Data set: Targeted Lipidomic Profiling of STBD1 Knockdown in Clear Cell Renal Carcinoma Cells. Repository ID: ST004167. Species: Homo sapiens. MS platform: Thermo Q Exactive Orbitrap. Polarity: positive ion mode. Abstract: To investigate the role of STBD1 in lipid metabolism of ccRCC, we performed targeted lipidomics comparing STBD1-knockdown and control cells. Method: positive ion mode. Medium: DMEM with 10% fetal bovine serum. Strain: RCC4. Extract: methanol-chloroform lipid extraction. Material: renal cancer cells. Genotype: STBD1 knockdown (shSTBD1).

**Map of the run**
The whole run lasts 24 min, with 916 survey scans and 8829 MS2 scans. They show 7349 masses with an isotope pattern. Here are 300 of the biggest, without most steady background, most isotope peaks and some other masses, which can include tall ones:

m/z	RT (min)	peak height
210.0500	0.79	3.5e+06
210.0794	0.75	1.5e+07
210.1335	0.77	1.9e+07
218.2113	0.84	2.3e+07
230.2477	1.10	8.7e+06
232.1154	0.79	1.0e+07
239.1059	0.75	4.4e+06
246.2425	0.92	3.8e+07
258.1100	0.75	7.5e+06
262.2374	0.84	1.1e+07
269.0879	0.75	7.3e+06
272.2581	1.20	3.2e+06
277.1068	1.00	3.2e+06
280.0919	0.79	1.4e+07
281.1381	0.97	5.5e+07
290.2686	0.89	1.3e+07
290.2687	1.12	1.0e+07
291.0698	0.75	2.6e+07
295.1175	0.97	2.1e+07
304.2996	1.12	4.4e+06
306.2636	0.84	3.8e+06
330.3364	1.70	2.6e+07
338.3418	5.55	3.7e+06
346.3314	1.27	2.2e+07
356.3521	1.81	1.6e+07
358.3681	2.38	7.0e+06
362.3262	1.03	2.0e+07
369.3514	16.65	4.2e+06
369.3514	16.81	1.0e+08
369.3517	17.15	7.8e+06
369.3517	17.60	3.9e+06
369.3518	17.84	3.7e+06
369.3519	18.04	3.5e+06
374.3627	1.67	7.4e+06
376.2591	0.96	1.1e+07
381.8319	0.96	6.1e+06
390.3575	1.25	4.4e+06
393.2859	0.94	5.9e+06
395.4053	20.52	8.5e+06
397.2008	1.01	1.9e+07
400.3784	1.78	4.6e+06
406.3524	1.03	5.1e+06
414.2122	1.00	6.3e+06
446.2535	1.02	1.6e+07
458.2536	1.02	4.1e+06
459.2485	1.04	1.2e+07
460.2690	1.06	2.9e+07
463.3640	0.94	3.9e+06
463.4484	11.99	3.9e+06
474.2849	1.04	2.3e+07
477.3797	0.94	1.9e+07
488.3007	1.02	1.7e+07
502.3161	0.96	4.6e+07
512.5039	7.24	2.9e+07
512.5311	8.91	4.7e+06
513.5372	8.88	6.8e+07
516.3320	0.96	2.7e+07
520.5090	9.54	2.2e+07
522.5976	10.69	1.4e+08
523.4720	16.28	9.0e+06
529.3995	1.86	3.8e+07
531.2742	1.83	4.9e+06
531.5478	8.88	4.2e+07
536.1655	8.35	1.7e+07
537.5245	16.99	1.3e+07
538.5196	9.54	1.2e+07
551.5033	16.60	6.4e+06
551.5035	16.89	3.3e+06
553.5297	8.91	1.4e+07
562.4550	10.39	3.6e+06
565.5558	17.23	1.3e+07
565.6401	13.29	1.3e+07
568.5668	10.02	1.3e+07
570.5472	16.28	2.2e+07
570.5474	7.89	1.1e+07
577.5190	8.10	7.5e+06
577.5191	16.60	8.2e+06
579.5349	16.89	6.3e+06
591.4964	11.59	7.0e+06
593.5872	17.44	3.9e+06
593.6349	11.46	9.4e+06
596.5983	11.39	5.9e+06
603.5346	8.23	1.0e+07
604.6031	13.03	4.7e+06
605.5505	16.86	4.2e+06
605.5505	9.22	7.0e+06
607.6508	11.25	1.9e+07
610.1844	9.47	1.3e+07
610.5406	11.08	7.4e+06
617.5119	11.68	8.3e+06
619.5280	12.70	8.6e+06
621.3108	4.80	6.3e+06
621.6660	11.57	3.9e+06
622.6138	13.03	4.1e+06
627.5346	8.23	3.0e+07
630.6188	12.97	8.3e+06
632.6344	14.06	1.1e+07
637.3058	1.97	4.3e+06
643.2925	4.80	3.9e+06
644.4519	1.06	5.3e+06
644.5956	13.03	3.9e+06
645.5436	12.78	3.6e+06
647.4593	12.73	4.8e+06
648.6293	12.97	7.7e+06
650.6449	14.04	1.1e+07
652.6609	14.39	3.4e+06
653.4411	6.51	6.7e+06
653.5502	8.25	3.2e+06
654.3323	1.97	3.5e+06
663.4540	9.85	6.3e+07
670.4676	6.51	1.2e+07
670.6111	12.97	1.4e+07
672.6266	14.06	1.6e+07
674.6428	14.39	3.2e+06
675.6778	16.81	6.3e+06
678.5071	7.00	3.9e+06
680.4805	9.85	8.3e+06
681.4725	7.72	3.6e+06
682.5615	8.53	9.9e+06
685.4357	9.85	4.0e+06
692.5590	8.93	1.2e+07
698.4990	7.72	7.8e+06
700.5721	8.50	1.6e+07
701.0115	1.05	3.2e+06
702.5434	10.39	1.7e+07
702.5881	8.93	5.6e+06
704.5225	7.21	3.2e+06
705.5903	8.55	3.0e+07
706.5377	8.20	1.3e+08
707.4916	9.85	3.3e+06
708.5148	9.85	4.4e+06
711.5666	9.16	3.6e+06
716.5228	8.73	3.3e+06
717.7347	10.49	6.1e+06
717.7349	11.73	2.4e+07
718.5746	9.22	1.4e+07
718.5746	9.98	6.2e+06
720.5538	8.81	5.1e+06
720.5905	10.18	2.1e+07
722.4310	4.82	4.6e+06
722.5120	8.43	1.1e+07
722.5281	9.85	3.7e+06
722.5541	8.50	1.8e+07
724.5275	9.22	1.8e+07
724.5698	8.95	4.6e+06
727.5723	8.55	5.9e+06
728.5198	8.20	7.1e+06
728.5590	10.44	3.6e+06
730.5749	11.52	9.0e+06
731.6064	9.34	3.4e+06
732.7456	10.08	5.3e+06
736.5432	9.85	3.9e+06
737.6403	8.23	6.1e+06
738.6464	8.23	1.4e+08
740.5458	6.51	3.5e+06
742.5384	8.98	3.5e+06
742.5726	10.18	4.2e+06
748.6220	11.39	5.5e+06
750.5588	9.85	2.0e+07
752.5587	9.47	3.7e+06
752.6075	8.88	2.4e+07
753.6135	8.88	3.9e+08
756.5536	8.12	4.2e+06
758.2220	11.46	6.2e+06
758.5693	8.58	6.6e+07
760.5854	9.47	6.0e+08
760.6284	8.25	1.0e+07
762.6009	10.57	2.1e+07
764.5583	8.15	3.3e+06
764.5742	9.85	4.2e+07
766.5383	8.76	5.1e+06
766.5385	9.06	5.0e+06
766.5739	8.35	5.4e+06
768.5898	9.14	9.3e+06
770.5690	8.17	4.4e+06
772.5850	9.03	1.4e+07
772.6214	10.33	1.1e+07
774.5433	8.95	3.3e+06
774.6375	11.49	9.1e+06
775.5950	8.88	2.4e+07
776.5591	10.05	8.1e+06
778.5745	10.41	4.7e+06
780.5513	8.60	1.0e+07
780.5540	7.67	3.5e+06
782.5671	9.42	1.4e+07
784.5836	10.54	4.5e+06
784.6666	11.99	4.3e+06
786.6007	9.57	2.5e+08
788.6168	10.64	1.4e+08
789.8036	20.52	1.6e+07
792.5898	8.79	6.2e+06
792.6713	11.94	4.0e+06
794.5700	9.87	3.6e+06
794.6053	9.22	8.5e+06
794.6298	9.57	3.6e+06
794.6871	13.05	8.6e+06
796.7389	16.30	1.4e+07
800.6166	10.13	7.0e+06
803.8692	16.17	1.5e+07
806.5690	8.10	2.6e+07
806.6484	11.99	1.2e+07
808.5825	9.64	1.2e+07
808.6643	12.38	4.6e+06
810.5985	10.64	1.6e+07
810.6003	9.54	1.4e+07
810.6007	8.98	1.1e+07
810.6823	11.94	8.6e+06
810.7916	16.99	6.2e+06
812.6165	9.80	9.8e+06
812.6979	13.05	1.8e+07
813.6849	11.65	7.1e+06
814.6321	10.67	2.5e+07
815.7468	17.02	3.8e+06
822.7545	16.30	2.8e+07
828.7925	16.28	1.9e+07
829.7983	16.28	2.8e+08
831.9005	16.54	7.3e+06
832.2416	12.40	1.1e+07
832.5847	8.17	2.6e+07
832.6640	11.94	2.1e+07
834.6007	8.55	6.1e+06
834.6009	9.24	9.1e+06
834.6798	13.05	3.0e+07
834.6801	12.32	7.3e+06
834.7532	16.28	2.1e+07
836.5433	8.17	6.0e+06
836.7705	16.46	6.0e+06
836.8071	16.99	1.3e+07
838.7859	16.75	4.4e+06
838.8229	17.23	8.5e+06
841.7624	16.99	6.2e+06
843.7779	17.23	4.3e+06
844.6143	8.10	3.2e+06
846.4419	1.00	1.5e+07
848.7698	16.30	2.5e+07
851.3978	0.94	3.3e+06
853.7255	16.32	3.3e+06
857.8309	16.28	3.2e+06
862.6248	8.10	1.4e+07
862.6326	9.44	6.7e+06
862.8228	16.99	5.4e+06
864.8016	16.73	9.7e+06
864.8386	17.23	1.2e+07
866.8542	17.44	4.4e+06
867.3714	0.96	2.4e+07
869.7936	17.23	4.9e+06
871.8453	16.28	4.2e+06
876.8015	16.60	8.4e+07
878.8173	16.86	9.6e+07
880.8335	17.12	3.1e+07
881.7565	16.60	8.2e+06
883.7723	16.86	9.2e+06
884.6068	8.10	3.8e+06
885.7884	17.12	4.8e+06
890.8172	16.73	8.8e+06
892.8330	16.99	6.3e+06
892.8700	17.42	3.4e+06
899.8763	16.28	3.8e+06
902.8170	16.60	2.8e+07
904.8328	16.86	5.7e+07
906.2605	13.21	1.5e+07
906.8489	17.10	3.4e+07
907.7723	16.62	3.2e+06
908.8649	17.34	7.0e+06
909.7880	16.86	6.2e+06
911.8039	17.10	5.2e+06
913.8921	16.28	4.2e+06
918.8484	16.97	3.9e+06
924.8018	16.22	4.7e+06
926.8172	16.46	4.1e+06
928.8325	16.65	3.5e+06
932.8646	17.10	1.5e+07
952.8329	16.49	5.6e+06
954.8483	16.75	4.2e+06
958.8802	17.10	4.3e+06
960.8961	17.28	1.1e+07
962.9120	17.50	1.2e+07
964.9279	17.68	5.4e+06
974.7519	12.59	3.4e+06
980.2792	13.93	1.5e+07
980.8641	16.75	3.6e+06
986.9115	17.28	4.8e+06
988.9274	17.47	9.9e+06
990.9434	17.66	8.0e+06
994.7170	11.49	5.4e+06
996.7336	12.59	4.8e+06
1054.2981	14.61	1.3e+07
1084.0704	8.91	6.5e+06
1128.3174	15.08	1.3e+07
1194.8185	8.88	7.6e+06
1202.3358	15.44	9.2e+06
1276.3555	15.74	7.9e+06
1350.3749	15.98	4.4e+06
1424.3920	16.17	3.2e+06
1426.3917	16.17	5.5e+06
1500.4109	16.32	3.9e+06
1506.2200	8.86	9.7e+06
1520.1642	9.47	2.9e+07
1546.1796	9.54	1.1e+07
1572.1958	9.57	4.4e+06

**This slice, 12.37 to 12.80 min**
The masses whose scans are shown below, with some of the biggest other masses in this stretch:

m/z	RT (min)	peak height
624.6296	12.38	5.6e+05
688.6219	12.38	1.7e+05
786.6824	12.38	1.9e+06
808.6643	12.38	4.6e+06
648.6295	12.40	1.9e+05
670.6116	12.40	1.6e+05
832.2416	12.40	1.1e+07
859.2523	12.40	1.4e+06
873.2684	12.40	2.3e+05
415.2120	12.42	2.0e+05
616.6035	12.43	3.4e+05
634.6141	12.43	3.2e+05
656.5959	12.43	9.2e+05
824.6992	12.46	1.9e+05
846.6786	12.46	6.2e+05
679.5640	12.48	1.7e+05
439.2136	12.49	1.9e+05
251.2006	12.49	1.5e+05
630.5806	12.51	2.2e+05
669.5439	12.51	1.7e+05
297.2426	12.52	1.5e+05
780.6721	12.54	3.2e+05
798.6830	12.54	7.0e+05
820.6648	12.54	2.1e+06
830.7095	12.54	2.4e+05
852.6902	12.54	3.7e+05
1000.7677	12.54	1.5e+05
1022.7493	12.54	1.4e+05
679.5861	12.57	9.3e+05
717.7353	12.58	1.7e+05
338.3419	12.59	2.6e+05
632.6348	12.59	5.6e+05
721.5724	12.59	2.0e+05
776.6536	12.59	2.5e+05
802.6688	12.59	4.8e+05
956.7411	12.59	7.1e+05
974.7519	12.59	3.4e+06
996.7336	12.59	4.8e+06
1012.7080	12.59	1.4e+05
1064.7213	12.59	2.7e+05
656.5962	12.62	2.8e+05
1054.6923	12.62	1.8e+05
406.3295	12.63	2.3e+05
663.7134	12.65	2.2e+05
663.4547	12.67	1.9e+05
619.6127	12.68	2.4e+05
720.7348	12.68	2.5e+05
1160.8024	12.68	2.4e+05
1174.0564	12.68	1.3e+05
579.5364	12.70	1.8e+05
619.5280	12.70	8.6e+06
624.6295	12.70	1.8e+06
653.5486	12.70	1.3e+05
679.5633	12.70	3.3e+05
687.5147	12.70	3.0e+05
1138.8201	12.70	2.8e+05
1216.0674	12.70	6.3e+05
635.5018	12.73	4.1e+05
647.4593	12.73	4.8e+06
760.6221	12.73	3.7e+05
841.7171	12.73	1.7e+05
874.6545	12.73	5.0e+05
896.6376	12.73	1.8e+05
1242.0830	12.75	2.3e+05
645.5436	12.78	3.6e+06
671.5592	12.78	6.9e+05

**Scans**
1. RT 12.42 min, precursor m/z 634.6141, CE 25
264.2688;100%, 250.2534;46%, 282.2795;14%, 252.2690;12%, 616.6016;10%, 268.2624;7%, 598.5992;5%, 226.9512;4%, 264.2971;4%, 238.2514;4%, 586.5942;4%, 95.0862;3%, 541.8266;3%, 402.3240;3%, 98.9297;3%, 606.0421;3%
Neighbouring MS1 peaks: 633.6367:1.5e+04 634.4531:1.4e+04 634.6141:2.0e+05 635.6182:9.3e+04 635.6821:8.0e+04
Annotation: Peaks explained: 252.2690 C17H34N+, 250.2534 C17H32N+. Fragments are those of a ceramide. Mass fits Cer 41:2;O2, C41H79NO3, as [M+H]+. Only the total of carbons and double bonds is known.

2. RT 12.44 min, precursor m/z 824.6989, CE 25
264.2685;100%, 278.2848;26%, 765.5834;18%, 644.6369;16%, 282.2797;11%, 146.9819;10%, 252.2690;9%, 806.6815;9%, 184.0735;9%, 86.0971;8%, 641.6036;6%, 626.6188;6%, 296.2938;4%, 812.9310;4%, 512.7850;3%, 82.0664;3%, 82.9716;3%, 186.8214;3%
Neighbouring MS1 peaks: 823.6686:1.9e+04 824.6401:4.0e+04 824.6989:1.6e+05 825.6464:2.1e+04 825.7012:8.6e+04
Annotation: Assigned product ions: 644.6369 C43H82NO2+, 282.2797 C18H36NO+, 278.2848 C19H36N+, 252.2690 C17H34N+. [M+H]+ of HexCer 18:1;O2/25:1, C49H93NO8 (rule-based lipid annotation).

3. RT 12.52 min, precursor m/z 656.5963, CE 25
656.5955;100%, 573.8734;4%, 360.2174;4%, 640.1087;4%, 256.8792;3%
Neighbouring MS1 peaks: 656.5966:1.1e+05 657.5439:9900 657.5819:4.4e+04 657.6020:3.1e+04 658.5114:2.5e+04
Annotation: Elutes with scan 1, and the two masses fit one molecule, C41H79NO3, as [M+H]+ there and [M+Na]+ here. The ion is then C41H79NNaO3+.

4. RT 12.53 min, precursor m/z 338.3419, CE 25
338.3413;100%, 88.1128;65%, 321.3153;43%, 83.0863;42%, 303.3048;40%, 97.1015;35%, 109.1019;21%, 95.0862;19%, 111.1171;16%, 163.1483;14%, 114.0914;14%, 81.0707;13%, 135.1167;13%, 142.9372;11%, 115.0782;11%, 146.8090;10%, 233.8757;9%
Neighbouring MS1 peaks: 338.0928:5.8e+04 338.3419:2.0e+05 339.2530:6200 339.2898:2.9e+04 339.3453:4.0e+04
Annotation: Fragments with one fitting formula: 109.1019 C8H13+, 97.1015 C7H13+, 95.0862 C7H11+, 88.1128 C5H14N+, 83.0863 C6H11+. No confident formula. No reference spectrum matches.

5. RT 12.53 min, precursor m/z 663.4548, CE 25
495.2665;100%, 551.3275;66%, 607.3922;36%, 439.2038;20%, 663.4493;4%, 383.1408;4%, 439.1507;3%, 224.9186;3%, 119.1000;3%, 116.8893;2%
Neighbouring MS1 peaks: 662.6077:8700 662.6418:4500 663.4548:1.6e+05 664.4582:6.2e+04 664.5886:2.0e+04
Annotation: [M+H]+ of C42H63O4P, probably Tris(2,4-di-tert-butylphenyl)phosphate, CC(C)(C)c1ccc(OP(=O)(Oc2ccc(C(C)(C)C)cc2C(C)(C)C)Oc2ccc(C(C)(C)C)cc2C(C)(C)C)c(C(C)(C)C)c1.

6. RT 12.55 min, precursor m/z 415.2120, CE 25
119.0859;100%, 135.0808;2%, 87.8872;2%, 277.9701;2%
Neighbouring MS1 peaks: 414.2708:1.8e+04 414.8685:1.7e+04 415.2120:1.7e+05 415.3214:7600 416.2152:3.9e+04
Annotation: Best ion formula, uncertain: C24H31O6+. (p = 0.72).
Candidates, with the chance of each:
Dimethyldibenzylidene sorbitol, Cc1ccc(C2OC3COC(c4ccc(C)c(C)c4)OC3C(C(O)CO)O2)cc1C as [M+H]+: 0.26
Schizandrin, COc1cc2c(c(OC)c1OC)-c1c(cc(OC)c(OC)c1OC)CC(C)(O)C(C)C2 as [M+H-H2O]+: 0.07
CCc1ccc(C2OC3COC(c4ccc(CC)cc4)OC3C(C(O)CO)O2)cc1 as [M+H]+: 0.05
none of these: 0.62

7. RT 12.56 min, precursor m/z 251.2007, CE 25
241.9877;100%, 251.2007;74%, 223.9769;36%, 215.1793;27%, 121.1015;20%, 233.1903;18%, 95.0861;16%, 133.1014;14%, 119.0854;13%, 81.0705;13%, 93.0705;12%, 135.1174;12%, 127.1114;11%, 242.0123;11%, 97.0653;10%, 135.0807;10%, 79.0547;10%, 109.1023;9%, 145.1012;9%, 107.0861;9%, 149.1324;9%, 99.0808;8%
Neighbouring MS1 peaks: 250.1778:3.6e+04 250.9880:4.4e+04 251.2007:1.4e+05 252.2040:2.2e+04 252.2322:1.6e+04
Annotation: Mass differences fit H2O to 233.1903. Assigned ions: 233.1903 C16H25O+, 121.1015 C9H13+, 95.0861 C7H11+. Ion formula C16H27O2+; adduct and structure open.

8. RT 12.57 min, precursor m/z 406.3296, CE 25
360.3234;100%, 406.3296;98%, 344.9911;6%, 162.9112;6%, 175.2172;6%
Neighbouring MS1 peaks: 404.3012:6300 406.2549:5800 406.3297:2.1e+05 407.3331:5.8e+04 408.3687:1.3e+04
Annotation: Best ion formula, uncertain: C23H45NNaO3+. A better scan would help confirm this.

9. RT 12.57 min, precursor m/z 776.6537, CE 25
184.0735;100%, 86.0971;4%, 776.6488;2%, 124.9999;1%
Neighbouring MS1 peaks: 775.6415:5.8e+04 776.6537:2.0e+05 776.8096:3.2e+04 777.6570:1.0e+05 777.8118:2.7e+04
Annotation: Assigned ions: 184.0735 C5H15NO4P+, 86.0971 C5H12N+. Likely formula C44H90NO7P ([M+H]+, ion C44H91NO7P+). (p = 0.99) Likely class: Glycerophospholipids.

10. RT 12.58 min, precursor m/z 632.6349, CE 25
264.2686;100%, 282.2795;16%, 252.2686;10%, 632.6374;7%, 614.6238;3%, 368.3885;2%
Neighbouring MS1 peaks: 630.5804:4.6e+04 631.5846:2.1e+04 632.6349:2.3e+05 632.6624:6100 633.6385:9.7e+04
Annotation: Ion formula C42H82NO2+; adduct and structure open.

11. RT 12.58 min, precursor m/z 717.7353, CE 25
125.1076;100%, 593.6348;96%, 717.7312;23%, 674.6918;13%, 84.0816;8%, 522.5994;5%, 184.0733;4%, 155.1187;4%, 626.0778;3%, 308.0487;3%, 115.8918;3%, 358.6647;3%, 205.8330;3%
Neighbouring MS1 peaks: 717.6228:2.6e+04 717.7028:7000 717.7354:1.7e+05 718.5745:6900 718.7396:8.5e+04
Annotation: Fragments with one fitting formula: 125.1076 C7H13N2+, 84.0816 C5H10N+. No confident formula. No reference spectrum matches.

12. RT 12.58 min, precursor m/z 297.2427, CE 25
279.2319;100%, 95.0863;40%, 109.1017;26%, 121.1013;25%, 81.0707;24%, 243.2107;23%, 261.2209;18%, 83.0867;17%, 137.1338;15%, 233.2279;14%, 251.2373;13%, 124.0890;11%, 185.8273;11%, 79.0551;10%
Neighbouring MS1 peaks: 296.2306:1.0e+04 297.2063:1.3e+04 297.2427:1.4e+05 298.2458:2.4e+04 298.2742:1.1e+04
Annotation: Mass differences fit CH2O2 to 251.2373, CH2O2 + H2O to 233.2279. Fragments: 121.1013 C9H13+, 109.1017 C8H13+, 95.0863 C7H11+. Ion formula C18H33O3+; adduct and structure open. (p = 1.00)

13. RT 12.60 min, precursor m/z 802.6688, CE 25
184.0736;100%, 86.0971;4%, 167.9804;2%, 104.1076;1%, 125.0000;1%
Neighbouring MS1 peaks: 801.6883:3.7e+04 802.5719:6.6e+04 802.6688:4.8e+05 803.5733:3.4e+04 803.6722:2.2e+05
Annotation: Level 3: PC O-38:1 | C46H92NO7P | [M+H]+. Sum composition; the individual chains are not resolved.

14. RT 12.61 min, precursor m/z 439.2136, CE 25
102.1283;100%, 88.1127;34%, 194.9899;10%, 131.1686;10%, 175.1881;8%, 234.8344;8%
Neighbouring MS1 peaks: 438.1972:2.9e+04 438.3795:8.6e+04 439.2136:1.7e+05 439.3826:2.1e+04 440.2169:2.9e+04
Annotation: Fragments with one fitting formula: 102.1283 C6H16N+, 88.1127 C5H14N+. No confident formula. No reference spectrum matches.

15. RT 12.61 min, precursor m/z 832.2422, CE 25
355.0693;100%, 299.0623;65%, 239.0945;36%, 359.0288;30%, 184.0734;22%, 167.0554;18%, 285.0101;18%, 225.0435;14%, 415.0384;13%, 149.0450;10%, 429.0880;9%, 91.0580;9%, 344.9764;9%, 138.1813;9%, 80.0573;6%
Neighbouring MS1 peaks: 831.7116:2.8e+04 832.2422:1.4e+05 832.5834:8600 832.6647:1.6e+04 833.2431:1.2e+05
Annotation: Likely siloxane background ion. (p = 0.95)

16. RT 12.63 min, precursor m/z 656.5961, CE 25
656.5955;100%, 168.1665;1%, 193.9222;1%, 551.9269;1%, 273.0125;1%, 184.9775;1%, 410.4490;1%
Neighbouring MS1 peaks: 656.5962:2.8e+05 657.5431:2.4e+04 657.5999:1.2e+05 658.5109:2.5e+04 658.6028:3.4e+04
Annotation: Ion formula C41H79NNaO3+; adduct and structure open. This ion alone may not settle the call.

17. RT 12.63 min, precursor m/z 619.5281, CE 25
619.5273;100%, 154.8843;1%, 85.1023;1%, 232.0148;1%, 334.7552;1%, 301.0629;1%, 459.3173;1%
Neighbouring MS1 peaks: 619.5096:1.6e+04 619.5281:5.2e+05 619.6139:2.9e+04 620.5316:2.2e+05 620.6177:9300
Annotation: Ion formula C37H72NaO5+; adduct and structure open. A better scan would help confirm this.

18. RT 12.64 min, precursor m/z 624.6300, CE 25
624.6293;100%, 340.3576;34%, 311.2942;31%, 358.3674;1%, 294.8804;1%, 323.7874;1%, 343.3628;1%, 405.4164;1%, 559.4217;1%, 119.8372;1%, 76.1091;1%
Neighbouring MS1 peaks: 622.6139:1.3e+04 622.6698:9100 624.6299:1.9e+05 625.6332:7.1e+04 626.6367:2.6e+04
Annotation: Best ion formula, uncertain: C40H82NO3+. A better scan would help confirm this.

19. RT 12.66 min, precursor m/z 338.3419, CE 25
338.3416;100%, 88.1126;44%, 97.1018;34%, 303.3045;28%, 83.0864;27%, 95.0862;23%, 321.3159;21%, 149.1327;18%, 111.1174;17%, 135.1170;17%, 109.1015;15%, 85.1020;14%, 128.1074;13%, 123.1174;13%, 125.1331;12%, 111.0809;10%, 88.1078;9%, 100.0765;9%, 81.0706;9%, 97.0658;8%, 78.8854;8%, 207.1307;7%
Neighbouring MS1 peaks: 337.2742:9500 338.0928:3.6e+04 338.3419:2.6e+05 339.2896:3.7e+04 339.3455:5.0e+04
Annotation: Mass differences fit NH3 to 321.3159. Fragment formulas: 97.1018 C7H13+, 88.1126 C5H14N+, 83.0864 C6H11+. Probably FA 22:1 amide, C22H43NO, as [M+H]+. (p = 0.80)

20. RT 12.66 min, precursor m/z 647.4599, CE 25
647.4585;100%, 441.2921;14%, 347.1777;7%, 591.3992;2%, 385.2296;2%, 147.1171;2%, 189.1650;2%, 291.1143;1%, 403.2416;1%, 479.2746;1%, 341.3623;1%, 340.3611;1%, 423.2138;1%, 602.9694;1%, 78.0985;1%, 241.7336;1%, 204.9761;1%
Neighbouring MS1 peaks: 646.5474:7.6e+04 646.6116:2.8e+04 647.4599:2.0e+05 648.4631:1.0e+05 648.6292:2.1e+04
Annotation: Mass differences fit C4H8 to 591.3992. Fragment formulas: 591.3992 C38H56O3P+, 189.1650 C14H21+, 147.1171 C11H15+. Ion formula C42H64O3P+; adduct and structure open.

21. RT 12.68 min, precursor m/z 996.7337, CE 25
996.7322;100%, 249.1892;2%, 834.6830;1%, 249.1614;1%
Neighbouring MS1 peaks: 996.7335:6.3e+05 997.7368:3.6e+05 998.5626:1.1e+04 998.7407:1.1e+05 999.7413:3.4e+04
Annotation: Mass differences fit C6H10O5 to 834.6830. Ion formula C54H103NNaO13+; adduct and structure open. This ion alone may not settle the call.

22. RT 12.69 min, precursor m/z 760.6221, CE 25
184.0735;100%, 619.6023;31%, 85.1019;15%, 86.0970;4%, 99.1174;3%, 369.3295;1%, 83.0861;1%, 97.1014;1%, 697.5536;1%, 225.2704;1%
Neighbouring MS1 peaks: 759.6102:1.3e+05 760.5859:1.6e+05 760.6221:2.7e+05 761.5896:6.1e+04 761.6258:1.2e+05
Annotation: Assigned ions: 184.0735 C5H15NO4P+, 86.0970 C5H12N+, 85.1019 C6H13+. Ion formula C43H87NO7P+; adduct and structure open. (p = 0.98)

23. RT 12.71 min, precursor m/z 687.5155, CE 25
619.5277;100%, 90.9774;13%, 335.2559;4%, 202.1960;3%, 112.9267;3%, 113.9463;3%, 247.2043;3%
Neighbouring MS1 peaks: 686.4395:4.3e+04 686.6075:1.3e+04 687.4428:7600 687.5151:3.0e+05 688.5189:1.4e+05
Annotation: Formula candidates: C37H71N2O9+ 0.14. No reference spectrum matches.

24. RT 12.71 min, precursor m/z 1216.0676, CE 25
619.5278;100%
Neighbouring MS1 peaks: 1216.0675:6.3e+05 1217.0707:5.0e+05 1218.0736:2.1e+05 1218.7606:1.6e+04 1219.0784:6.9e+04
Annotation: Comes out with scan 17, and together they fit one molecule, C37H72O5, as [M+Na]+ there and [2M+Na]+ here. The ion is then C74H144NaO10+.

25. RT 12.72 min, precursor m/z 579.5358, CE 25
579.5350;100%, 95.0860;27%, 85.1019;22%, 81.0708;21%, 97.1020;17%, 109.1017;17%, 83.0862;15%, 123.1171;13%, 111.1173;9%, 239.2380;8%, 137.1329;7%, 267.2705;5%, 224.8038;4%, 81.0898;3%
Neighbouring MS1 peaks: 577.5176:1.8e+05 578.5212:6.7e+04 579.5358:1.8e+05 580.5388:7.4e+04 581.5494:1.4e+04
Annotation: Likely formula C37H72O5 ([M+H-H2O]+, ion C37H71O4+). (p = 0.87)

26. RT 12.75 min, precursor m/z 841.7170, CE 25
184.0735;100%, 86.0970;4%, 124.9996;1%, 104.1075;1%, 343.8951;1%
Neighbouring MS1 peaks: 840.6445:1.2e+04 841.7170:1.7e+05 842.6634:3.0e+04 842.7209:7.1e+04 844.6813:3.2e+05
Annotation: Level 3: SM 44:2;O2 | C49H97N2O6P | [M+H]+. Sum composition; the individual chains are not resolved.

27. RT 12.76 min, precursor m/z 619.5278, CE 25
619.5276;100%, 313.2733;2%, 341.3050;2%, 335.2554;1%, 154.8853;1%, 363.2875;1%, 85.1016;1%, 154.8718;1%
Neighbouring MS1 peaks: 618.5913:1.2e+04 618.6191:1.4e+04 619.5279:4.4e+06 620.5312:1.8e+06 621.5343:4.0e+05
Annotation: Ion formula C37H72NaO5+; adduct and structure open. A better scan would help confirm this.

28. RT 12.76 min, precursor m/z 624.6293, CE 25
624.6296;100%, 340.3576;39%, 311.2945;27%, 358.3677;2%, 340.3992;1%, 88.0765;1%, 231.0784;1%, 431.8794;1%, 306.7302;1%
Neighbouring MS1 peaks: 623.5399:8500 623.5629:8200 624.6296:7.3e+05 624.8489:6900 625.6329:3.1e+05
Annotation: Ion formula C40H82NO3+; adduct and structure open.

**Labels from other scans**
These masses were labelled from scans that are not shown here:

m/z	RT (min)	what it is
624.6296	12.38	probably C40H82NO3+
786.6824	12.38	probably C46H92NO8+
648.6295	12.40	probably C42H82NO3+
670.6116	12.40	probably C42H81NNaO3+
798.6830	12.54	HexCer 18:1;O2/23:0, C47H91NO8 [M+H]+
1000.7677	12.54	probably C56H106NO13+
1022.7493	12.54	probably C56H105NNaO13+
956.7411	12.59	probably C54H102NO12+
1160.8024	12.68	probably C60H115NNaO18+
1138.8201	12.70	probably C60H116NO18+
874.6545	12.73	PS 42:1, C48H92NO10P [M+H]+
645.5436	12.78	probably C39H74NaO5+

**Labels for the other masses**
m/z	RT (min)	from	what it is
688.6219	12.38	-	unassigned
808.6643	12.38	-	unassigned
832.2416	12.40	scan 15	probably a siloxane background ion
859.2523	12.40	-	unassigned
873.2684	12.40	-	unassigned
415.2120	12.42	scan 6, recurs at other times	tentatively C24H31O6+ (perhaps background, or a peak's tail)
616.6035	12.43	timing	probably [M+H-H2O]+ of the molecule that gives 634.6141 (Cer 41:2;O2)
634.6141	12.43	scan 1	Cer 41:2;O2, C41H79NO3 [M+H]+
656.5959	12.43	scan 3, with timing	probably [M+Na]+ of the molecule that gives 634.6141 (Cer 41:2;O2)
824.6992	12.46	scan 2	HexCer 18:1;O2/25:1, C49H93NO8 [M+H]+
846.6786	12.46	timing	probably [M+Na]+ of the molecule that gives 824.6992 (HexCer 18:1;O2/25:1)
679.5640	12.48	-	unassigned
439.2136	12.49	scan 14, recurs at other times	unassigned (perhaps background, or a peak's tail)
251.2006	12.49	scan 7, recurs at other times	probably C16H27O2+ (perhaps background, or a peak's tail)
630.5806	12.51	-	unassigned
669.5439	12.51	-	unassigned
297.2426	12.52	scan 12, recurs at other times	C18H33O3+ (perhaps background, or a peak's tail)
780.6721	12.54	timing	probably [M+H-H2O]+ of the molecule that gives 798.6830 (HexCer 18:1;O2/23:0)
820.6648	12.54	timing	probably [M+Na]+ of the molecule that gives 798.6830 (HexCer 18:1;O2/23:0)
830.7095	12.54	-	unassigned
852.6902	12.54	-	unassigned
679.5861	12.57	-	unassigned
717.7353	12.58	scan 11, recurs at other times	unassigned (perhaps background, or a peak's tail)
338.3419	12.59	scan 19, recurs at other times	likely FA 22:1 amide, C22H43NO [M+H]+, usually a lab contaminant (perhaps background, or a peak's tail)
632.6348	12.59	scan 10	probably C42H82NO2+
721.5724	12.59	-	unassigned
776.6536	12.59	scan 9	probably C44H90NO7P [M+H]+
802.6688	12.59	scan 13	PC O-38:1, C46H92NO7P [M+H]+
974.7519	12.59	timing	probably [M+H]+ of the molecule that gives 996.7336 (C54H103NO13)
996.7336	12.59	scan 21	probably C54H103NNaO13+, which with 974.7519 and 1012.7080 fits [M+Na]+ of C54H103NO13
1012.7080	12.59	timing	probably [M+K]+ of the molecule that gives 996.7336 (C54H103NO13)
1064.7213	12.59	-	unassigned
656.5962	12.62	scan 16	probably C41H79NNaO3+
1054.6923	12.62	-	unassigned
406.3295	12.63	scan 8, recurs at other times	tentatively C23H45NNaO3+ (perhaps background, or a peak's tail)
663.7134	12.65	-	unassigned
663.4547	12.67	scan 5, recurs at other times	likely Tris(2,4-di-tert-butylphenyl)phosphate, C42H63O4P [M+H]+, usually a lab contaminant (perhaps background, or a peak's tail)
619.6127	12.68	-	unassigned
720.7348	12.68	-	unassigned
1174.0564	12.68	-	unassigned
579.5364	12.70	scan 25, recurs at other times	probably C37H72O5 [M+H-H2O]+ (perhaps background, or a peak's tail)
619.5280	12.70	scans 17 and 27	probably C37H72NaO5+, which with 635.5018 and 1216.0674 fits [M+Na]+ of C37H72O5
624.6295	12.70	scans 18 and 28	tentatively C40H82NO3+
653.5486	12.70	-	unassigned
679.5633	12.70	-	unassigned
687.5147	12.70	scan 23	unassigned
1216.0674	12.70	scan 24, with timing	probably [2M+Na]+ of the molecule that gives 619.5280 (C37H72O5)
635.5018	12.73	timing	probably [M+K]+ of the molecule that gives 619.5280 (C37H72O5)
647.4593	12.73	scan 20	probably C42H64O3P+
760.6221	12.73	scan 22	C43H87NO7P+
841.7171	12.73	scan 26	SM 44:2;O2, C49H97N2O6P [M+H]+
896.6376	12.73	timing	probably [M+Na]+ of the molecule that gives 874.6545 (PS 42:1)
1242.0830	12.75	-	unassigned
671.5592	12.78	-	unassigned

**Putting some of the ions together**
- At 12.43 min, 3 masses probably come from one molecule, Cer 41:2;O2 (C41H79NO3): 634.6141 [M+H]+, 656.5959 [M+Na]+ and 616.6035 [M+H-H2O]+.
- At 12.46 min, 2 masses probably come from one molecule, HexCer 18:1;O2/25:1 (C49H93NO8): 824.6992 [M+H]+ and 846.6786 [M+Na]+.
- At 12.54 min, 3 masses probably come from one molecule, HexCer 18:1;O2/23:0 (C47H91NO8): 798.6830 [M+H]+, 820.6648 [M+Na]+ and 780.6721 [M+H-H2O]+.
- At 12.59 min, 3 masses probably come from one molecule, C54H103NO13: 996.7336 [M+Na]+, 974.7519 [M+H]+ and 1012.7080 [M+K]+.
- At 12.70 min, 3 masses probably come from one molecule, C37H72O5: 619.5280 [M+Na]+, 635.5018 [M+K]+ and 1216.0674 [2M+Na]+.
- At 12.73 min, 2 masses probably come from one molecule, PS 42:1 (C48H92NO10P): 874.6545 [M+H]+ and 896.6376 [M+Na]+.